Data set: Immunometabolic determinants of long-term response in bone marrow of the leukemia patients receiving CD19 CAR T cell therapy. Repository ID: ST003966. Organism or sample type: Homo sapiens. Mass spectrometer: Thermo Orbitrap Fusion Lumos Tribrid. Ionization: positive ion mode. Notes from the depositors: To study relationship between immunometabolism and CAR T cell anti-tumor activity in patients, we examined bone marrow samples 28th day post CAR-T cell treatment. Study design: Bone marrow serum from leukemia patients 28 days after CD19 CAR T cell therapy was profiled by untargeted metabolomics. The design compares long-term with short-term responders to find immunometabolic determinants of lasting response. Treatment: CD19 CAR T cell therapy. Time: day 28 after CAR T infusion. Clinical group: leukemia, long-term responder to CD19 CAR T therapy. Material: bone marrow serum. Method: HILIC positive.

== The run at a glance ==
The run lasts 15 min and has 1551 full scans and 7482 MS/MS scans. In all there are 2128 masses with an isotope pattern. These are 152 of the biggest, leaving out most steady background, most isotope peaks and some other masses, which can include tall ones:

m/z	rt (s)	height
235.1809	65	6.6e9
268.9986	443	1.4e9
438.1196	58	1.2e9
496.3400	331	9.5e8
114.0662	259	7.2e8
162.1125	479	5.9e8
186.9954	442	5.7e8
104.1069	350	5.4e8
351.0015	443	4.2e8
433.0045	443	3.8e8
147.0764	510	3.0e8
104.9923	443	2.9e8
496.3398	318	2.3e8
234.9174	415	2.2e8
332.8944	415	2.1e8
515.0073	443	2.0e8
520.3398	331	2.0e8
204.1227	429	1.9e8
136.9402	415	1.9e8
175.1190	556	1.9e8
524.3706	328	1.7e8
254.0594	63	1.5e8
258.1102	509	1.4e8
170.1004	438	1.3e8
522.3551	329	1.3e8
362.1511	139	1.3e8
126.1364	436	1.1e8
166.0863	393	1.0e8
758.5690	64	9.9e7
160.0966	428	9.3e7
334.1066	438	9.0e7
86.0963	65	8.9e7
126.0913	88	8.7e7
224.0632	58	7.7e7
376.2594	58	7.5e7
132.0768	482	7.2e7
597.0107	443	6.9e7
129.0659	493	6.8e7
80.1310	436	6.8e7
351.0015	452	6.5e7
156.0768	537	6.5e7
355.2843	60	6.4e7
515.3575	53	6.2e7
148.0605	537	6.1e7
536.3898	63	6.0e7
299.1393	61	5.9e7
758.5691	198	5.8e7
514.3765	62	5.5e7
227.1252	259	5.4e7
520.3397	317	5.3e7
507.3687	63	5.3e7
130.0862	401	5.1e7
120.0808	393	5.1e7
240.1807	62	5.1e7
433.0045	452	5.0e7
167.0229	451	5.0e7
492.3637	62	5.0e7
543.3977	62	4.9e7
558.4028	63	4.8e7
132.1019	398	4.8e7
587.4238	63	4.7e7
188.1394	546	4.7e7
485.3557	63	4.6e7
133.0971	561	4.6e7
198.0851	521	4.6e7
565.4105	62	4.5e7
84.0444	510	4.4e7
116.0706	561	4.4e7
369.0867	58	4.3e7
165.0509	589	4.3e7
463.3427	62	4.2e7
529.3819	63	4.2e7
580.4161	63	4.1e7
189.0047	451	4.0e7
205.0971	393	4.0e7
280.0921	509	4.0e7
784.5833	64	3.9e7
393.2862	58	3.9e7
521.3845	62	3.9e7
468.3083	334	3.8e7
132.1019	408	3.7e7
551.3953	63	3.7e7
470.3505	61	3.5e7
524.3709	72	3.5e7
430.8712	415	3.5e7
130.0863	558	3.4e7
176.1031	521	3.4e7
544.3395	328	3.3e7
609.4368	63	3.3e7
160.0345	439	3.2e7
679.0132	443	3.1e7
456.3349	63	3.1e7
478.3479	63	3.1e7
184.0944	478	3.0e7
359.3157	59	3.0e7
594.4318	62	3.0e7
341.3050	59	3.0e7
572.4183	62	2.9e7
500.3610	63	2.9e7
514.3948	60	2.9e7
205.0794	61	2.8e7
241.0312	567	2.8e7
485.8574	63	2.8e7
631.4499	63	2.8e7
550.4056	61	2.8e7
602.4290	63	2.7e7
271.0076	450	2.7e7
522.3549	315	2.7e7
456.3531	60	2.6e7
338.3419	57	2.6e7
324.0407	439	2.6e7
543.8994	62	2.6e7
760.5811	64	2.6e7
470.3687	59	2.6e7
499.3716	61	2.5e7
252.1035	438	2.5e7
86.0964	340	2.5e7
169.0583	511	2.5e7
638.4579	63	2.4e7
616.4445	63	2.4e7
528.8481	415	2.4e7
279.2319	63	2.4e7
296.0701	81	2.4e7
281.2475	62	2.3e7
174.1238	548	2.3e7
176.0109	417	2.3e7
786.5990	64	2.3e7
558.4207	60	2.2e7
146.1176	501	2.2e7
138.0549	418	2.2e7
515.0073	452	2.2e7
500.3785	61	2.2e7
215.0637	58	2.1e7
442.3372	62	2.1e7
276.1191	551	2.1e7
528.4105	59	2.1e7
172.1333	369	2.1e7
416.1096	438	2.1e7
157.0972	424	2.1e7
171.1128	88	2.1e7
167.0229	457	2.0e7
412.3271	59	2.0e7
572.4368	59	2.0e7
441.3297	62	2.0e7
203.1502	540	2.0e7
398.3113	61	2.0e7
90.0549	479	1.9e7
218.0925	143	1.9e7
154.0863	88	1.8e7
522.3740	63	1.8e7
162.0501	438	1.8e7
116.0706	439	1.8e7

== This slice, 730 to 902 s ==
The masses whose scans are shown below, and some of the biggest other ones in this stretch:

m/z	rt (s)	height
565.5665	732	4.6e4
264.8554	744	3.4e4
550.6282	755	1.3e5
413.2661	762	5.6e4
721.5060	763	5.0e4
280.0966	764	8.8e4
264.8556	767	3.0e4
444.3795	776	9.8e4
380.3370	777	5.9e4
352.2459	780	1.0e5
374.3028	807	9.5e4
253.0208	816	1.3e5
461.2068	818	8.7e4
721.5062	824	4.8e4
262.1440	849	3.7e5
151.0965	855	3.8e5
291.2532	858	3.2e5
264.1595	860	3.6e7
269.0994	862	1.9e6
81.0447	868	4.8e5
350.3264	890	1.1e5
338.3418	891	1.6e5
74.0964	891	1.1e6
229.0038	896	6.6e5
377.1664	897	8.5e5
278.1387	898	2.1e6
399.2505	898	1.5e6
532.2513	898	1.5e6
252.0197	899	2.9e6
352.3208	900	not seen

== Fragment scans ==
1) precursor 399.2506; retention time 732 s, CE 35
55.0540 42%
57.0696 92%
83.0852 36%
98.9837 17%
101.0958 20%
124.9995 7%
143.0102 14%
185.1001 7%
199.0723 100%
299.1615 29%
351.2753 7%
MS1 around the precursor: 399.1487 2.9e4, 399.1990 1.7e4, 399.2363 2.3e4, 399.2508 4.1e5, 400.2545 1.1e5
Tri(butoxyethyl)phosphate, CCCCOCCOP(=O)(OCCOCCCC)OCCOCCCC or a close isomer (C18H39O7P, [M+H]+). Class: Organic phosphoric acids and derivatives.
Assigned peaks: 55.0540 C4H7+; 57.0696 C4H9+; 83.0852 C6H11+; 98.9837 H4O4P+; 101.0958 C6H13O+; 124.9995 C2H6O4P+; 143.0102 C2H8O5P+; 199.0723 C6H16O5P+; 299.1615 C12H28O6P+
Chance of each structure for C18H39O7P [M+H]+: Tri(butoxyethyl)phosphate, CCCCOCCOP(=O)(OCCOCCCC)OCCOCCCC, p=0.48; other, p=0.52

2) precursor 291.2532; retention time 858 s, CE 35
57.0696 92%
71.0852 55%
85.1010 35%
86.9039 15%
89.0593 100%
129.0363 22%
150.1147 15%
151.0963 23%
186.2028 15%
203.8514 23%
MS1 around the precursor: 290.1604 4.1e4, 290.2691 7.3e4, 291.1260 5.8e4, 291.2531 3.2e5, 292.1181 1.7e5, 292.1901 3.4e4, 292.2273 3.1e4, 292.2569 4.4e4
Likely 2-[2-(2-decoxyethoxy)ethoxy]ethanol, CCCCCCCCCCOCCOCCOCCO or a close isomer (C16H34O4, [M+H]+). Class: Organooxygen compounds.
Assigned peaks: 57.0696 C4H9+; 71.0852 C5H11+; 85.1010 C6H13+; 151.0963 C6H15O4+

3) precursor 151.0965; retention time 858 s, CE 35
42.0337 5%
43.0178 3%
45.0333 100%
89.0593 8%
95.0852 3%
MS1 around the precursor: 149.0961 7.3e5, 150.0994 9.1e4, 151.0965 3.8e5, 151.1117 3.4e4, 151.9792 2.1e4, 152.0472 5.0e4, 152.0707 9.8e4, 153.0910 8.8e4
[M+H]+ of C6H14O4, probably Triethylene glycol, OCCOCCOCCO. Class: Organooxygen compounds.
Assigned peaks: 45.0333 C2H5O+; 89.0593 C4H9O2+ (C2H6O2 lost)
Chance of each structure for C6H14O4 [M+H]+: Triethylene glycol, OCCOCCOCCO, p=0.77; other, p=0.23

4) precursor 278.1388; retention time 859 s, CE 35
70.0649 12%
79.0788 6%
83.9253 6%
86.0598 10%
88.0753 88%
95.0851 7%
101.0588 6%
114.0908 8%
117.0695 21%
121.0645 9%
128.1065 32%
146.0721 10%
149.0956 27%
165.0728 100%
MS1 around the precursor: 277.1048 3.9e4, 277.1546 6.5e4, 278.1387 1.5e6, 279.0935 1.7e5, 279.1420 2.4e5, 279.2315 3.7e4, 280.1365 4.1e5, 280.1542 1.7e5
Likely formula C15H19NO4 ([M+H]+, ion C15H20NO4+). This scan alone may not settle the call.
Assigned peaks: 70.0649 C4H8N+; 86.0598 C4H8NO+; 88.0753 C4H10NO+; 95.0851 C7H11+; 101.0588 C5H9O2+; 114.0908 C6H12NO+; 117.0695 C9H9+; 121.0645 C8H9O+; 128.1065 C7H14NO+; 146.0721 C10H10O+•; 149.0956 C10H13O+

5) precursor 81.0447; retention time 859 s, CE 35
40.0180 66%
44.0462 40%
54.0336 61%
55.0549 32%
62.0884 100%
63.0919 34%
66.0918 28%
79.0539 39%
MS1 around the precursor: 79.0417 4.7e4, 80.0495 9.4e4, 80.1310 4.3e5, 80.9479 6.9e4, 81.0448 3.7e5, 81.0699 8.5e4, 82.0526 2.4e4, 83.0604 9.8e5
Ion formula C4H5N2+; adduct and structure open. Some main peaks are unassigned, so the spectrum may be mixed.

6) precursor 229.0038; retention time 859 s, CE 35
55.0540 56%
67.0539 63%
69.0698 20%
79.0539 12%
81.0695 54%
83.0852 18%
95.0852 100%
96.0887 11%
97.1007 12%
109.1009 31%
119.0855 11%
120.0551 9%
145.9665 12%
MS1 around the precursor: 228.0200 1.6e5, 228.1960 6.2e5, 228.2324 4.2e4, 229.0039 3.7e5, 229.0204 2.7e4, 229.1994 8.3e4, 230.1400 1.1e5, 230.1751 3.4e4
No confident formula. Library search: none.

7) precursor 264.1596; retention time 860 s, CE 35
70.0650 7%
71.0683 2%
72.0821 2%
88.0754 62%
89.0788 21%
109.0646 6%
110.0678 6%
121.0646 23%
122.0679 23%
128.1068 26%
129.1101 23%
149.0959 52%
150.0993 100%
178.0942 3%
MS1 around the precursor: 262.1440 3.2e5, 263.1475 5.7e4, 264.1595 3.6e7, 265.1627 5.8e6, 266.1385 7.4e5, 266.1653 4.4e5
Likely formula C15H21NO3 ([M+H]+, ion C15H22NO3+). Some main peaks are unassigned, so the spectrum may be mixed.

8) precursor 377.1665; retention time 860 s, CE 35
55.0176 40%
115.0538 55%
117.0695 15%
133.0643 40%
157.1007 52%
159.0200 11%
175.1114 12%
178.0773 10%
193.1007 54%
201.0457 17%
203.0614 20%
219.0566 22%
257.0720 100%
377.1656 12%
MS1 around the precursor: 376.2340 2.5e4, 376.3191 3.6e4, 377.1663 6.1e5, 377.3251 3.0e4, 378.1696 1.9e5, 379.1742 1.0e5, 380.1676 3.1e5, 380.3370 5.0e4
Ion formula probably C24H26O2P+.

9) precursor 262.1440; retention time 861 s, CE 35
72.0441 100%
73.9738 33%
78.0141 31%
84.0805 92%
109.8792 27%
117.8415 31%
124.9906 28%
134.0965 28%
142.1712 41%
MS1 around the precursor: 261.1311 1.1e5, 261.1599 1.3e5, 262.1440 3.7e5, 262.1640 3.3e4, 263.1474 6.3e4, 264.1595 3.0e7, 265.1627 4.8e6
Ion formula probably C15H20NO3+. This scan alone may not settle the call.
Assigned peaks: 72.0441 C3H6NO+; 84.0805 C5H10N+; 134.0965 C9H12N+

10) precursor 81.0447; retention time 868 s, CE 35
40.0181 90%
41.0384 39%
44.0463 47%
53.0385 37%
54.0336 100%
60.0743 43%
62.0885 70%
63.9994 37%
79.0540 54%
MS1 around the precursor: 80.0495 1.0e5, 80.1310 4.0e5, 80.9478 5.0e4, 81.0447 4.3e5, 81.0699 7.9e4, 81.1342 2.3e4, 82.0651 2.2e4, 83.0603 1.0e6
Ion formula C4H5N2+; adduct and structure open.

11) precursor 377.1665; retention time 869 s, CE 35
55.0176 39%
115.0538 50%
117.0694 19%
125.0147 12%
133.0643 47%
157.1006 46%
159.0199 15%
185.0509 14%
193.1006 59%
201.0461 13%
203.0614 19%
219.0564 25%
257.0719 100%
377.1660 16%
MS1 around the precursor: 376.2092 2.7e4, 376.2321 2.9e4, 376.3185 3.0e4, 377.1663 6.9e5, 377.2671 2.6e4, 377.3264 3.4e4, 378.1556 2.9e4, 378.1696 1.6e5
Ion formula probably C24H26O2P+.

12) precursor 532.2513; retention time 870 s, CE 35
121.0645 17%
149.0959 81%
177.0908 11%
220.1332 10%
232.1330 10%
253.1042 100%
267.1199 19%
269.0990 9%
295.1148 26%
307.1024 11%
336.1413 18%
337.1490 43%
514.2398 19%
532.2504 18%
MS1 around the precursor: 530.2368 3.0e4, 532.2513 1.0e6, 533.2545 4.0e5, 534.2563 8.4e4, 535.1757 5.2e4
Mass differences fit H2O to 514.2398. Tentative formulas, best first: C26H39NNaO9+, score 0.53. Top candidate: [M+Na]+ of C26H39NO9. Under C26H39NNaO9+: fragment formulas: 514.2398 C26H37NNaO8+, 337.1490 C14H25O9+, 336.1413 C15H23NNaO6+, 295.1148 C13H20NaO6+, 269.0990 C11H18NaO6+, 267.1199 C12H20NaO5+, 253.1042 C11H18NaO5+, 232.1330 C14H18NO2+, 220.1332 C13H18NO2+, 177.0908 C11H13O2+, 149.0959 C10H13O+, 121.0645 C8H9O+. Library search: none.

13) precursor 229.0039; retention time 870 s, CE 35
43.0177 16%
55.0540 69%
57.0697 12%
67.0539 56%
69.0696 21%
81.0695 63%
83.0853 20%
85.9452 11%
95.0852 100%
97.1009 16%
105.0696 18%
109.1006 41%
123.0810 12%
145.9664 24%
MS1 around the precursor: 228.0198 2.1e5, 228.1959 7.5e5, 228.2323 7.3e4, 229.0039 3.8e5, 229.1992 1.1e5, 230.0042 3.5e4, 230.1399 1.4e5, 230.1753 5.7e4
No confident formula. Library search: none.

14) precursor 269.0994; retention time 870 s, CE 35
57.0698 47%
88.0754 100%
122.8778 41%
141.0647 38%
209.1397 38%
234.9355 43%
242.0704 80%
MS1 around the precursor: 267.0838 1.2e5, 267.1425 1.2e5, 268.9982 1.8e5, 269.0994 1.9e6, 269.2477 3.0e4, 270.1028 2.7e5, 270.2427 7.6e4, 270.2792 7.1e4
Ion formula C17H17OS+; adduct and structure open. This scan alone may not settle the call. Some main peaks are unassigned, so the spectrum may be mixed.

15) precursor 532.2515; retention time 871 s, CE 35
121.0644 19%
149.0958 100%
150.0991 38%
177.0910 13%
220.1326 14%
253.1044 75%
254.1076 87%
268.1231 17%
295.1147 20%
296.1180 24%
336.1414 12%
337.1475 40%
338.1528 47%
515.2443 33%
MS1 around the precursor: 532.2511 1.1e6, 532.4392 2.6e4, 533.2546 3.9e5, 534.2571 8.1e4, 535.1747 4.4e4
Low-mass fragments fit 149.0958 C10H13O+, 121.0644 C8H9O+. No confident formula. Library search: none.

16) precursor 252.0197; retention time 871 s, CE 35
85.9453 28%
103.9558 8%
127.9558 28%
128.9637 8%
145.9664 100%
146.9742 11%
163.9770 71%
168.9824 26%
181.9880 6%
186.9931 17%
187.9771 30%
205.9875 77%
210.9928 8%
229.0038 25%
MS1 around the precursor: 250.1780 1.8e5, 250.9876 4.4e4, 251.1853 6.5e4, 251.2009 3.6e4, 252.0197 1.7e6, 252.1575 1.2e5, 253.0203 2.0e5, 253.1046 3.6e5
Likely inorganic or metal-containing ion.

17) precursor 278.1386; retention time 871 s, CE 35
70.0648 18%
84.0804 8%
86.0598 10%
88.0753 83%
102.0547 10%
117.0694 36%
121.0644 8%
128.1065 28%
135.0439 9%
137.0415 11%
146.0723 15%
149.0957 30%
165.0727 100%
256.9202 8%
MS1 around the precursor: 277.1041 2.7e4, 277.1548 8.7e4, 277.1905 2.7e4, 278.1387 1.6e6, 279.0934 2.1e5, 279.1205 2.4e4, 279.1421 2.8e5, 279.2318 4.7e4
Likely formula C15H19NO4 ([M+H]+, ion C15H20NO4+). Class: Carboxylic acids and derivatives. This scan alone may not settle the call.
Assigned peaks: 70.0648 C4H8N+; 84.0804 C5H10N+; 86.0598 C4H8NO+; 88.0753 C4H10NO+; 102.0547 C4H8NO2+; 117.0694 C9H9+; 121.0644 C8H9O+; 128.1065 C7H14NO+; 135.0439 C8H7O2+; 146.0723 C10H10O+•; 149.0957 C10H13O+

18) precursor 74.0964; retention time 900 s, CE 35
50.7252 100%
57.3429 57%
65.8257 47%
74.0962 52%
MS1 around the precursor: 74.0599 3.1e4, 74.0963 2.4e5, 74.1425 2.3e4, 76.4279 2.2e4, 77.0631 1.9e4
Ion formula C4H12N+; adduct and structure open. This scan alone may not settle the call. Some main peaks are unassigned, so the spectrum may be mixed.

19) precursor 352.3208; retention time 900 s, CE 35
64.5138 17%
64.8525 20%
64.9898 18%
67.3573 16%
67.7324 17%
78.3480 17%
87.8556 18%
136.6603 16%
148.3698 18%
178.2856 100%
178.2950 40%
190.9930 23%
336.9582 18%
Ion formula probably C22H42NO2+. Some main peaks are unassigned, so the spectrum may be mixed.

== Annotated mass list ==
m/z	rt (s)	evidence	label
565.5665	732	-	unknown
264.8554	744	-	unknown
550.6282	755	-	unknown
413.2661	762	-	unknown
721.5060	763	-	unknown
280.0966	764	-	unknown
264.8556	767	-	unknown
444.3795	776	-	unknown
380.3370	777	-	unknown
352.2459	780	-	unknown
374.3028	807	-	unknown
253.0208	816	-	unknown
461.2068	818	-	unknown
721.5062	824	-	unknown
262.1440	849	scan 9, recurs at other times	tentatively C15H20NO3+ (perhaps background, or a peak's tail)
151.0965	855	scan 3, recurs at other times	likely Triethylene glycol, C6H14O4 [M+H]+, usually a lab contaminant (perhaps background, or a peak's tail)
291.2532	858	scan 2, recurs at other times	likely 2-[2-(2-decoxyethoxy)ethoxy]ethanol or an isomer, C16H34O4 [M+H]+, usually a lab contaminant (perhaps background, or a peak's tail)
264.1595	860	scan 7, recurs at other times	probably C15H21NO3 [M+H]+ (the spectrum may be mixed) (perhaps background, or a peak's tail)
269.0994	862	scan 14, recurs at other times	probably C17H17OS+ (the spectrum may be mixed) (perhaps background, or a peak's tail)
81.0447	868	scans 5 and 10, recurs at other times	probably C4H5N2+ (the spectrum may be mixed) (perhaps background, or a peak's tail)
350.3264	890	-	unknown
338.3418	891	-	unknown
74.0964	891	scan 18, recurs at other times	probably C4H12N+ (the spectrum may be mixed) (perhaps background, or a peak's tail)
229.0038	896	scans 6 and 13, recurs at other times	unknown (perhaps background, or a peak's tail)
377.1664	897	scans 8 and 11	tentatively C24H26O2P+
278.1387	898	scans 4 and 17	probably C15H19NO4 [M+H]+
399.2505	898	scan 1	Tri(butoxyethyl)phosphate or an isomer, C18H39O7P [M+H]+, usually a lab contaminant
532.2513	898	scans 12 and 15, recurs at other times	unknown (perhaps background, or a peak's tail)
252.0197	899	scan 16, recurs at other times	probably an inorganic or metal-containing ion (perhaps background, or a peak's tail)
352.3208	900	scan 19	tentatively C22H42NO2+ (the spectrum may be mixed) (not in the survey scan, so doubtful)